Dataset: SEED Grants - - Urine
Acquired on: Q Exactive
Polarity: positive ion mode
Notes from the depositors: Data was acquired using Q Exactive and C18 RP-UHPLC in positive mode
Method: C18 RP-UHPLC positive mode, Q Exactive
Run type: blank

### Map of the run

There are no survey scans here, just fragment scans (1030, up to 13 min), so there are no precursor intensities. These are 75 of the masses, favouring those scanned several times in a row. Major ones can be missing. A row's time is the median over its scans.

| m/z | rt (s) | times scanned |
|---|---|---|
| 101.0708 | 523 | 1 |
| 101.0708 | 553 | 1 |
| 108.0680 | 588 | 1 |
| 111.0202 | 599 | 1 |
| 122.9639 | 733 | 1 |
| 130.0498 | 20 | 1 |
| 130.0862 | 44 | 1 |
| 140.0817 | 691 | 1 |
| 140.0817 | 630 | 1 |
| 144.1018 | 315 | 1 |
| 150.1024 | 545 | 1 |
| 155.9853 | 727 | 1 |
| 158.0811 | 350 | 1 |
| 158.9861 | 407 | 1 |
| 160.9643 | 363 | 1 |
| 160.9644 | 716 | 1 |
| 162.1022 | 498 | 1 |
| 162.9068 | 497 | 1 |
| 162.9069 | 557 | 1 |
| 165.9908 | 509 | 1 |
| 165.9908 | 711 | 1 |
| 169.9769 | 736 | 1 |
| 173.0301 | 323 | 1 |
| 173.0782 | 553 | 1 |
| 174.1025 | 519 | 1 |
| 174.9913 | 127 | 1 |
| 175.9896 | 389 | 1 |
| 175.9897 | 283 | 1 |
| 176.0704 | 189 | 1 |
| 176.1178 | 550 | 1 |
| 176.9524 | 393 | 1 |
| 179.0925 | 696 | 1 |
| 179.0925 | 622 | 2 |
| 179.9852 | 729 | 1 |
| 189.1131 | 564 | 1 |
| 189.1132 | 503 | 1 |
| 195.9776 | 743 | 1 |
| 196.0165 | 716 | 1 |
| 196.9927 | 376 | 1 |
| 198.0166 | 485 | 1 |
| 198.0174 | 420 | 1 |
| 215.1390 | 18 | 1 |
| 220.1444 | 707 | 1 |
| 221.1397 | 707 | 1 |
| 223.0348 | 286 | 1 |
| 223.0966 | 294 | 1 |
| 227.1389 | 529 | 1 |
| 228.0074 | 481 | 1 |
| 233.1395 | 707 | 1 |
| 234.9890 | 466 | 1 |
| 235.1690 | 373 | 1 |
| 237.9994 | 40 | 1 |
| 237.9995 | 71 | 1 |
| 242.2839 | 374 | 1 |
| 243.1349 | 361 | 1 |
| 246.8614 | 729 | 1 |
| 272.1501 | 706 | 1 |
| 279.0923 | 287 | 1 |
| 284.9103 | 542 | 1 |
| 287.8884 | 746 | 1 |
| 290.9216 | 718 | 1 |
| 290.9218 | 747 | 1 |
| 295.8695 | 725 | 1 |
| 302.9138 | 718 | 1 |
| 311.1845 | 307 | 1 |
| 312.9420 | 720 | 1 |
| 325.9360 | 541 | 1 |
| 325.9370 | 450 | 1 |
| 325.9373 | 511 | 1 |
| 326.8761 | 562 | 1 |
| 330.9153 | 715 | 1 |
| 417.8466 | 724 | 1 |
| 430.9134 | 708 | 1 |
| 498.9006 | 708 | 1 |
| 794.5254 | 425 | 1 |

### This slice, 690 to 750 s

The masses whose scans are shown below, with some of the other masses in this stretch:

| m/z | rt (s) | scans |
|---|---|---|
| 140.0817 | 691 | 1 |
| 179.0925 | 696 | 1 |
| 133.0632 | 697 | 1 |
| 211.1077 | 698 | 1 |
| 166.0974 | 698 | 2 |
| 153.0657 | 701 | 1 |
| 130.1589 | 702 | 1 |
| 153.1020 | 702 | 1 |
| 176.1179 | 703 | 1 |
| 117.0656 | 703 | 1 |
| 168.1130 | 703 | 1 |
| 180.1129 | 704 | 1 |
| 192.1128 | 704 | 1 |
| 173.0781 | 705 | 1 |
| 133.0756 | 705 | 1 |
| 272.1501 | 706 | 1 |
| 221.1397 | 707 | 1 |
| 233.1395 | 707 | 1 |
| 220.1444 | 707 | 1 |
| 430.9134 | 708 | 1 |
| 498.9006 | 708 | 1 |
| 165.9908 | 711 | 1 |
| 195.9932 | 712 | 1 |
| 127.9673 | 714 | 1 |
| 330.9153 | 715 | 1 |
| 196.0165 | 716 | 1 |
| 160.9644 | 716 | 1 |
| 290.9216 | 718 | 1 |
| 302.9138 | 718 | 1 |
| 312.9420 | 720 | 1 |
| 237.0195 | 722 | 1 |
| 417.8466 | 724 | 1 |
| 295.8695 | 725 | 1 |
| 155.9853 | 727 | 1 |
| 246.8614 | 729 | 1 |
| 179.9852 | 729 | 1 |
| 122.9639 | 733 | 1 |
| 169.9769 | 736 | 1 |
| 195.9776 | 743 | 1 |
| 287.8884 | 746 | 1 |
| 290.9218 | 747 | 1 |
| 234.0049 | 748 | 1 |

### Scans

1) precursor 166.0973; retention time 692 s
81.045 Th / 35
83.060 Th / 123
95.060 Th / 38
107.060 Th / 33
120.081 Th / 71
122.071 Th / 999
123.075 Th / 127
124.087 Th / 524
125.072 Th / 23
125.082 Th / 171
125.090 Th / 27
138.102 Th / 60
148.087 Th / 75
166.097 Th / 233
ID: C8H12N3O+; most likely C8H11N3O as [M+H]+. No structure assigned. Estimated probability 0.89.
Ranked candidates for C8H11N3O [M+H]+:
- N-[(2-methylpyrimidin-4-yl)methyl]acetamide, CC(=O)NCc1ccnc(C)n1, p=5%
- CC(=O)Cc1cnc(C)nc1N (in silico), p=5%
- Cc1ncc(CCC=O)c(N)n1 (in silico), p=3%
- none of these, p=87%
Peaks:
- 83.060 C4H7N2+ (loss of C4H5NO)
- 122.071 C6H8N3+ (loss of C2H4O)
- 124.087 C6H10N3+ (loss of C2H2O)
- 138.102 C7H12N3+ (loss of CO)
- 148.087 C8H10N3+ (loss of H2O)
- 166.097 precursor

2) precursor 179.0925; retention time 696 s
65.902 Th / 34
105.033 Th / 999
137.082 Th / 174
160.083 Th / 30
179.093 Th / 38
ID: C8H11N4O+; most likely C8H10N4O as [M+H]+. No structure assigned. Estimated probability 0.77.
Ranked candidates for C8H10N4O [M+H]+:
- N-(diaminomethylideneamino)benzamide, NC(N)=NNC(=O)c1ccccc1, p=29%
- N-[(E)-C-aminocarbonohydrazonoyl]benzamide, NN=C(N)NC(=O)c1ccccc1, p=12%
- none of these, p=59%
Peaks:
- 137.082 C6H9N4+ (loss of C2H2O)
- 179.093 precursor

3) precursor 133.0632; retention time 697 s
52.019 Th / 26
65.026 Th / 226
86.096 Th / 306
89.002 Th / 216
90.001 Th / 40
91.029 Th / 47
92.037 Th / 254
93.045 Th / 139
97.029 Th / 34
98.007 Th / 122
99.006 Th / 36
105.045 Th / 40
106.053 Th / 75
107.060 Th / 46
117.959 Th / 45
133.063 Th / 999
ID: Neutral losses: HCN to 106.053. Fragments with one fitting formula: 105.045 C6H5N2+, 93.045 C5H5N2+, 91.029 C5H3N2+, 86.096 C5H12N+.

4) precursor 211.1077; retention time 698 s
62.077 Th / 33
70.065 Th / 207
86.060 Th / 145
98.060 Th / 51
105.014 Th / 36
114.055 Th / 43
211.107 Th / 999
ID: Tentatively Cyclic-Pro-hyp, O=C1C2CC(O)CN2C(=O)C2CCCN12 or a related isomer (C10H14N2O3, [M+H]+). Estimated probability 0.59. Likely class: Carboxylic acids and derivatives.
Peaks:
- 70.065 C4H8N+ (loss of C6H7NO3)
- 86.060 C4H8NO+ (loss of C6H7NO2)
- 98.060 C5H8NO+ (loss of C5H7NO2)
- 114.055 C5H8NO2+ (loss of C5H7NO)
- 211.107 precursor

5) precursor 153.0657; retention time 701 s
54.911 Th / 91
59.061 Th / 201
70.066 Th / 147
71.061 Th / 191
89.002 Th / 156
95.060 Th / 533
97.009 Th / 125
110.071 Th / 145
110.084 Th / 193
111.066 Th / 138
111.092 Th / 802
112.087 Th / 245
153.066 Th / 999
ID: Ion formula probably C7H9N2O2+.

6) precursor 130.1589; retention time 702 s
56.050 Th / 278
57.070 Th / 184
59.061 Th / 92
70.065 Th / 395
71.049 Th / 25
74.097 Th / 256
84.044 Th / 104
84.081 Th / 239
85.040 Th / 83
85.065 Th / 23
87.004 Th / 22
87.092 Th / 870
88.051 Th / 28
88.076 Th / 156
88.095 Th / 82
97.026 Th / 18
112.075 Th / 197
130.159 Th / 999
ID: Composition C8H20N+; not identified further.

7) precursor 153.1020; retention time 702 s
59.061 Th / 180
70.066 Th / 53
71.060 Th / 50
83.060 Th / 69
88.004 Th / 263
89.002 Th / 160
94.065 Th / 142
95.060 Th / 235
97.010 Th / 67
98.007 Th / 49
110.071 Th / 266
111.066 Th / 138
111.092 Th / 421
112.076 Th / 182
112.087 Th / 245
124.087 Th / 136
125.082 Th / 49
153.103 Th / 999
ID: Ion formula probably C8H13N2O+. Estimated probability 0.56.
Peaks:
- 59.061 C2H7N2+ (loss of C6H6O)
- 70.066 C4H8N+ (loss of C4H5NO)
- 71.060 C3H7N2+ (loss of C5H6O)
- 83.060 C4H7N2+ (loss of C4H6O)
- 94.065 C6H8N+ (loss of C2H5NO)
- 95.060 C5H7N2+ (loss of C3H6O)
- 111.092 C6H11N2+ (loss of C2H2O)
- 112.076 C6H10NO+ (loss of C2H3N)
- 153.103 precursor

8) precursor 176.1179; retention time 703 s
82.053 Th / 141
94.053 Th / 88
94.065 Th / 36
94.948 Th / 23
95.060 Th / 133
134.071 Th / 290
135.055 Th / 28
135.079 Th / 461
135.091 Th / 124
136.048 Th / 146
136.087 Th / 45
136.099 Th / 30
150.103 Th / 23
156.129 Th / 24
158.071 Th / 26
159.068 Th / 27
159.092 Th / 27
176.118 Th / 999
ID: Ion formula probably C10H14N3+. Estimated probability 0.83.
Peaks:
- 94.053 C5H6N2+•
- 94.065 C6H8N+ (loss of C4H6N2)
- 95.060 C5H7N2+ (loss of C5H7N)
- 134.071 C7H8N3+ (loss of C3H6)
- 135.079 C7H9N3+•
- 135.091 C8H11N2+ (loss of C2H3N)
- 136.087 C7H10N3+ (loss of C3H4)
- 150.103 C8H12N3+ (loss of C2H2)
- 159.092 C10H11N2+ (loss of NH3)
- 176.118 precursor

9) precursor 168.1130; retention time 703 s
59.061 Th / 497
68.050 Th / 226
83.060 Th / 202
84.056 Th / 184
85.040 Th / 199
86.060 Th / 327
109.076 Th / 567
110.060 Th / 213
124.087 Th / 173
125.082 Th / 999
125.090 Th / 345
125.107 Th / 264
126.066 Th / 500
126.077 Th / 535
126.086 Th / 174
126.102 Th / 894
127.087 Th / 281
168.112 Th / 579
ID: Composition C8H14N3O+; not identified further. Estimated probability 0.96.
Peaks:
- 59.061 C2H7N2+ (loss of C6H7NO)
- 68.050 C4H6N+ (loss of C4H8N2O)
- 83.060 C4H7N2+ (loss of C4H7NO)
- 84.056 C3H6N3+ (loss of C5H8O)
- 85.040 C3H5N2O+ (loss of C5H9N)
- 86.060 C4H8NO+ (loss of C4H6N2)
- 109.076 C6H9N2+ (loss of C2H5NO)
- 110.060 C6H8NO+ (loss of C2H6N2)
- 124.087 C6H10N3+ (loss of C2H4O)
- 125.107 C7H13N2+ (loss of HNCO)
- 126.066 C5H8N3O+ (loss of C3H6)
- 126.102 C6H12N3+ (loss of C2H2O)
- 127.087 C6H11N2O+ (loss of C2H3N)
- 168.112 precursor

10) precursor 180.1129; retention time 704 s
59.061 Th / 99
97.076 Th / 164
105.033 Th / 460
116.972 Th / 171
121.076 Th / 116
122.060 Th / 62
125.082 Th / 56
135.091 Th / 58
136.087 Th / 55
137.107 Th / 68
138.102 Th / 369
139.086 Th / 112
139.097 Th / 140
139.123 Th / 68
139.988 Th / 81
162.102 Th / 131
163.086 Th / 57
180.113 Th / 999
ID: C9H14N3O+; most likely C9H13N3O as [M+H]+. No structure assigned. Estimated probability 0.76.
Peaks:
- 59.061 C2H7N2+ (loss of C7H7NO)
- 97.076 C5H9N2+ (loss of C4H5NO)
- 105.033 C7H5O+ (loss of C2H9N3)
- 121.076 C7H9N2+ (loss of C2H5NO)
- 122.060 C7H8NO+ (loss of C2H6N2)
- 135.091 C8H11N2+ (loss of CH3NO)
- 136.087 C7H10N3+ (loss of C2H4O)
- 137.107 C8H13N2+ (loss of HNCO)
- 138.102 C7H12N3+ (loss of C2H2O)
- 139.086 C7H11N2O+ (loss of C2H3N)
- 162.102 C9H12N3+ (loss of H2O)
- 163.086 C9H11N2O+ (loss of NH3)
- 180.113 precursor

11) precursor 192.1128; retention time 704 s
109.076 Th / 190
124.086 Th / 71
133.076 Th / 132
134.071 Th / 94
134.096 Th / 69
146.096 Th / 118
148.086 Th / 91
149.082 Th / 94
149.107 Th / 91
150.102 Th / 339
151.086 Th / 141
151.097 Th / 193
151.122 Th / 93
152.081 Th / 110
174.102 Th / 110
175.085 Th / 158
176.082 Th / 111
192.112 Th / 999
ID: Ion formula probably C10H14N3O+. Estimated probability 0.78.
Peaks:
- 109.076 C6H9N2+ (loss of C4H5NO)
- 124.086 C6H10N3+ (loss of C4H4O)
- 133.076 C8H9N2+ (loss of C2H5NO)
- 134.071 C7H8N3+ (loss of C3H6O)
- 134.096 C9H12N+ (loss of CH2N2O)
- 148.086 C8H10N3+ (loss of C2H4O)
- 149.107 C9H13N2+ (loss of HNCO)
- 150.102 C8H12N3+ (loss of C2H2O)
- 151.086 C8H11N2O+ (loss of C2H3N)
- 152.081 C7H10N3O+ (loss of C3H4)
- 174.102 C10H12N3+ (loss of H2O)
- 176.082 C9H10N3O+ (loss of CH4)
- 192.112 precursor

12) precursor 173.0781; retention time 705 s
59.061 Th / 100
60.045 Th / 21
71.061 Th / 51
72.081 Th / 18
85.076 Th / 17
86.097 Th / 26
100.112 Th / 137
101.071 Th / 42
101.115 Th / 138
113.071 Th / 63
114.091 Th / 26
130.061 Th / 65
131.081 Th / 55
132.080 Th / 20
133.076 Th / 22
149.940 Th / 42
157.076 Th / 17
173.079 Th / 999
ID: Fragments with one fitting formula: 131.081 C5H11N2O2+, 113.071 C5H9N2O+, 101.071 C4H9N2O+, 71.061 C3H7N2+.

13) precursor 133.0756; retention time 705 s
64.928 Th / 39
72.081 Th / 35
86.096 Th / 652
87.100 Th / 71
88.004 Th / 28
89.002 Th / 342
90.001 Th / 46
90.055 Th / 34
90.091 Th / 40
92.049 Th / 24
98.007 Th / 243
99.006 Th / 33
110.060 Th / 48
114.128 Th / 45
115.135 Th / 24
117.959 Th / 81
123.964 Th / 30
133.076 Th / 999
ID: Ion formula probably C8H9N2+. May be an in-source fragment.

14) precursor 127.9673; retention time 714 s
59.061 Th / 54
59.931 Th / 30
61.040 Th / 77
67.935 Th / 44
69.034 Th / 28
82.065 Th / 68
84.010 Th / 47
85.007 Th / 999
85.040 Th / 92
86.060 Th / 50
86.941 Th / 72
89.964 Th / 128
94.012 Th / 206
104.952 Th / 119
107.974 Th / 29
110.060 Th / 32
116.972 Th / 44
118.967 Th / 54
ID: No confident match or formula.

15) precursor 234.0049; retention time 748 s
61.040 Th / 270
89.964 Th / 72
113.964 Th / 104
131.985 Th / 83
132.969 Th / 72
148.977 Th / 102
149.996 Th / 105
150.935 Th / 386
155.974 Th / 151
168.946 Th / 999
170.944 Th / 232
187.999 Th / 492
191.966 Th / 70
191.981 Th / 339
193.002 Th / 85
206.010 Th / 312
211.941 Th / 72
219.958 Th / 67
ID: Likely inorganic or metal-containing ion. Estimated probability 0.80.

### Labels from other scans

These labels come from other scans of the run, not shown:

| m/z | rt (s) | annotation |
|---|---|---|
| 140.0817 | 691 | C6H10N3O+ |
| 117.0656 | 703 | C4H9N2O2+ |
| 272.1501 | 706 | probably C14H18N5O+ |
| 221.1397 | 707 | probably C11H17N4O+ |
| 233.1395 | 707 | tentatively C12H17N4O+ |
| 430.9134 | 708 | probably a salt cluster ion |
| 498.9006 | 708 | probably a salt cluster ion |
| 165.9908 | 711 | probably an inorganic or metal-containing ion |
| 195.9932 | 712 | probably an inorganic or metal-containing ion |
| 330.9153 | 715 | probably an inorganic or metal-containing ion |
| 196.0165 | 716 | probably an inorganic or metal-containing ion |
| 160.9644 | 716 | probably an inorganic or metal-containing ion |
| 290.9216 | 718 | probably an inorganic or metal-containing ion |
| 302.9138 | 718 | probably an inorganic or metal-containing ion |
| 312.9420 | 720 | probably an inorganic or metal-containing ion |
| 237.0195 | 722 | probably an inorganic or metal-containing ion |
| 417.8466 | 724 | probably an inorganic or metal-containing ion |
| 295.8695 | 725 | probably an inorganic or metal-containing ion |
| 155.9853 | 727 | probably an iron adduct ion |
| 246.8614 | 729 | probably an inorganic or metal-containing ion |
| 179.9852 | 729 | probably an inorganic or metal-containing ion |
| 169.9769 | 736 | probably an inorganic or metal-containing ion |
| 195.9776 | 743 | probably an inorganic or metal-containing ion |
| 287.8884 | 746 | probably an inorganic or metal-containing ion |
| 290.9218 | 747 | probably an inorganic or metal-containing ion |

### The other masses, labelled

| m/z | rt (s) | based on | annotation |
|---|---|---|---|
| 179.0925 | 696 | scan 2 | probably C8H10N4O [M+H]+ |
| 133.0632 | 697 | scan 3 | not assigned |
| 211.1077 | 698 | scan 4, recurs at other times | tentatively Cyclic-Pro-hyp or an isomer, C10H14N2O3 [M+H]+ (perhaps background, or a peak's tail) |
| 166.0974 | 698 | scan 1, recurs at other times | probably C8H11N3O [M+H]+ (perhaps background, or a peak's tail) |
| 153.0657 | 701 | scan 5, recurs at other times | tentatively C7H9N2O2+ (perhaps background, or a peak's tail) |
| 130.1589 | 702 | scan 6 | probably C8H20N+ |
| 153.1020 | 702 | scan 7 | tentatively C8H13N2O+ |
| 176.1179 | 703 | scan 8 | tentatively C10H14N3+ |
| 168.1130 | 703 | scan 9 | C8H14N3O+ |
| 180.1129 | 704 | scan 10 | probably C9H13N3O [M+H]+ |
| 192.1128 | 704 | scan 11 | tentatively C10H14N3O+ |
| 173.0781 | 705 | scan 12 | not assigned |
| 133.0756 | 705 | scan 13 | tentatively C8H9N2+ |
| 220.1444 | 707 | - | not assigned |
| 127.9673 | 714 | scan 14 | not assigned |
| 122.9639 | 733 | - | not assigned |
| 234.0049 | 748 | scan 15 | probably an inorganic or metal-containing ion |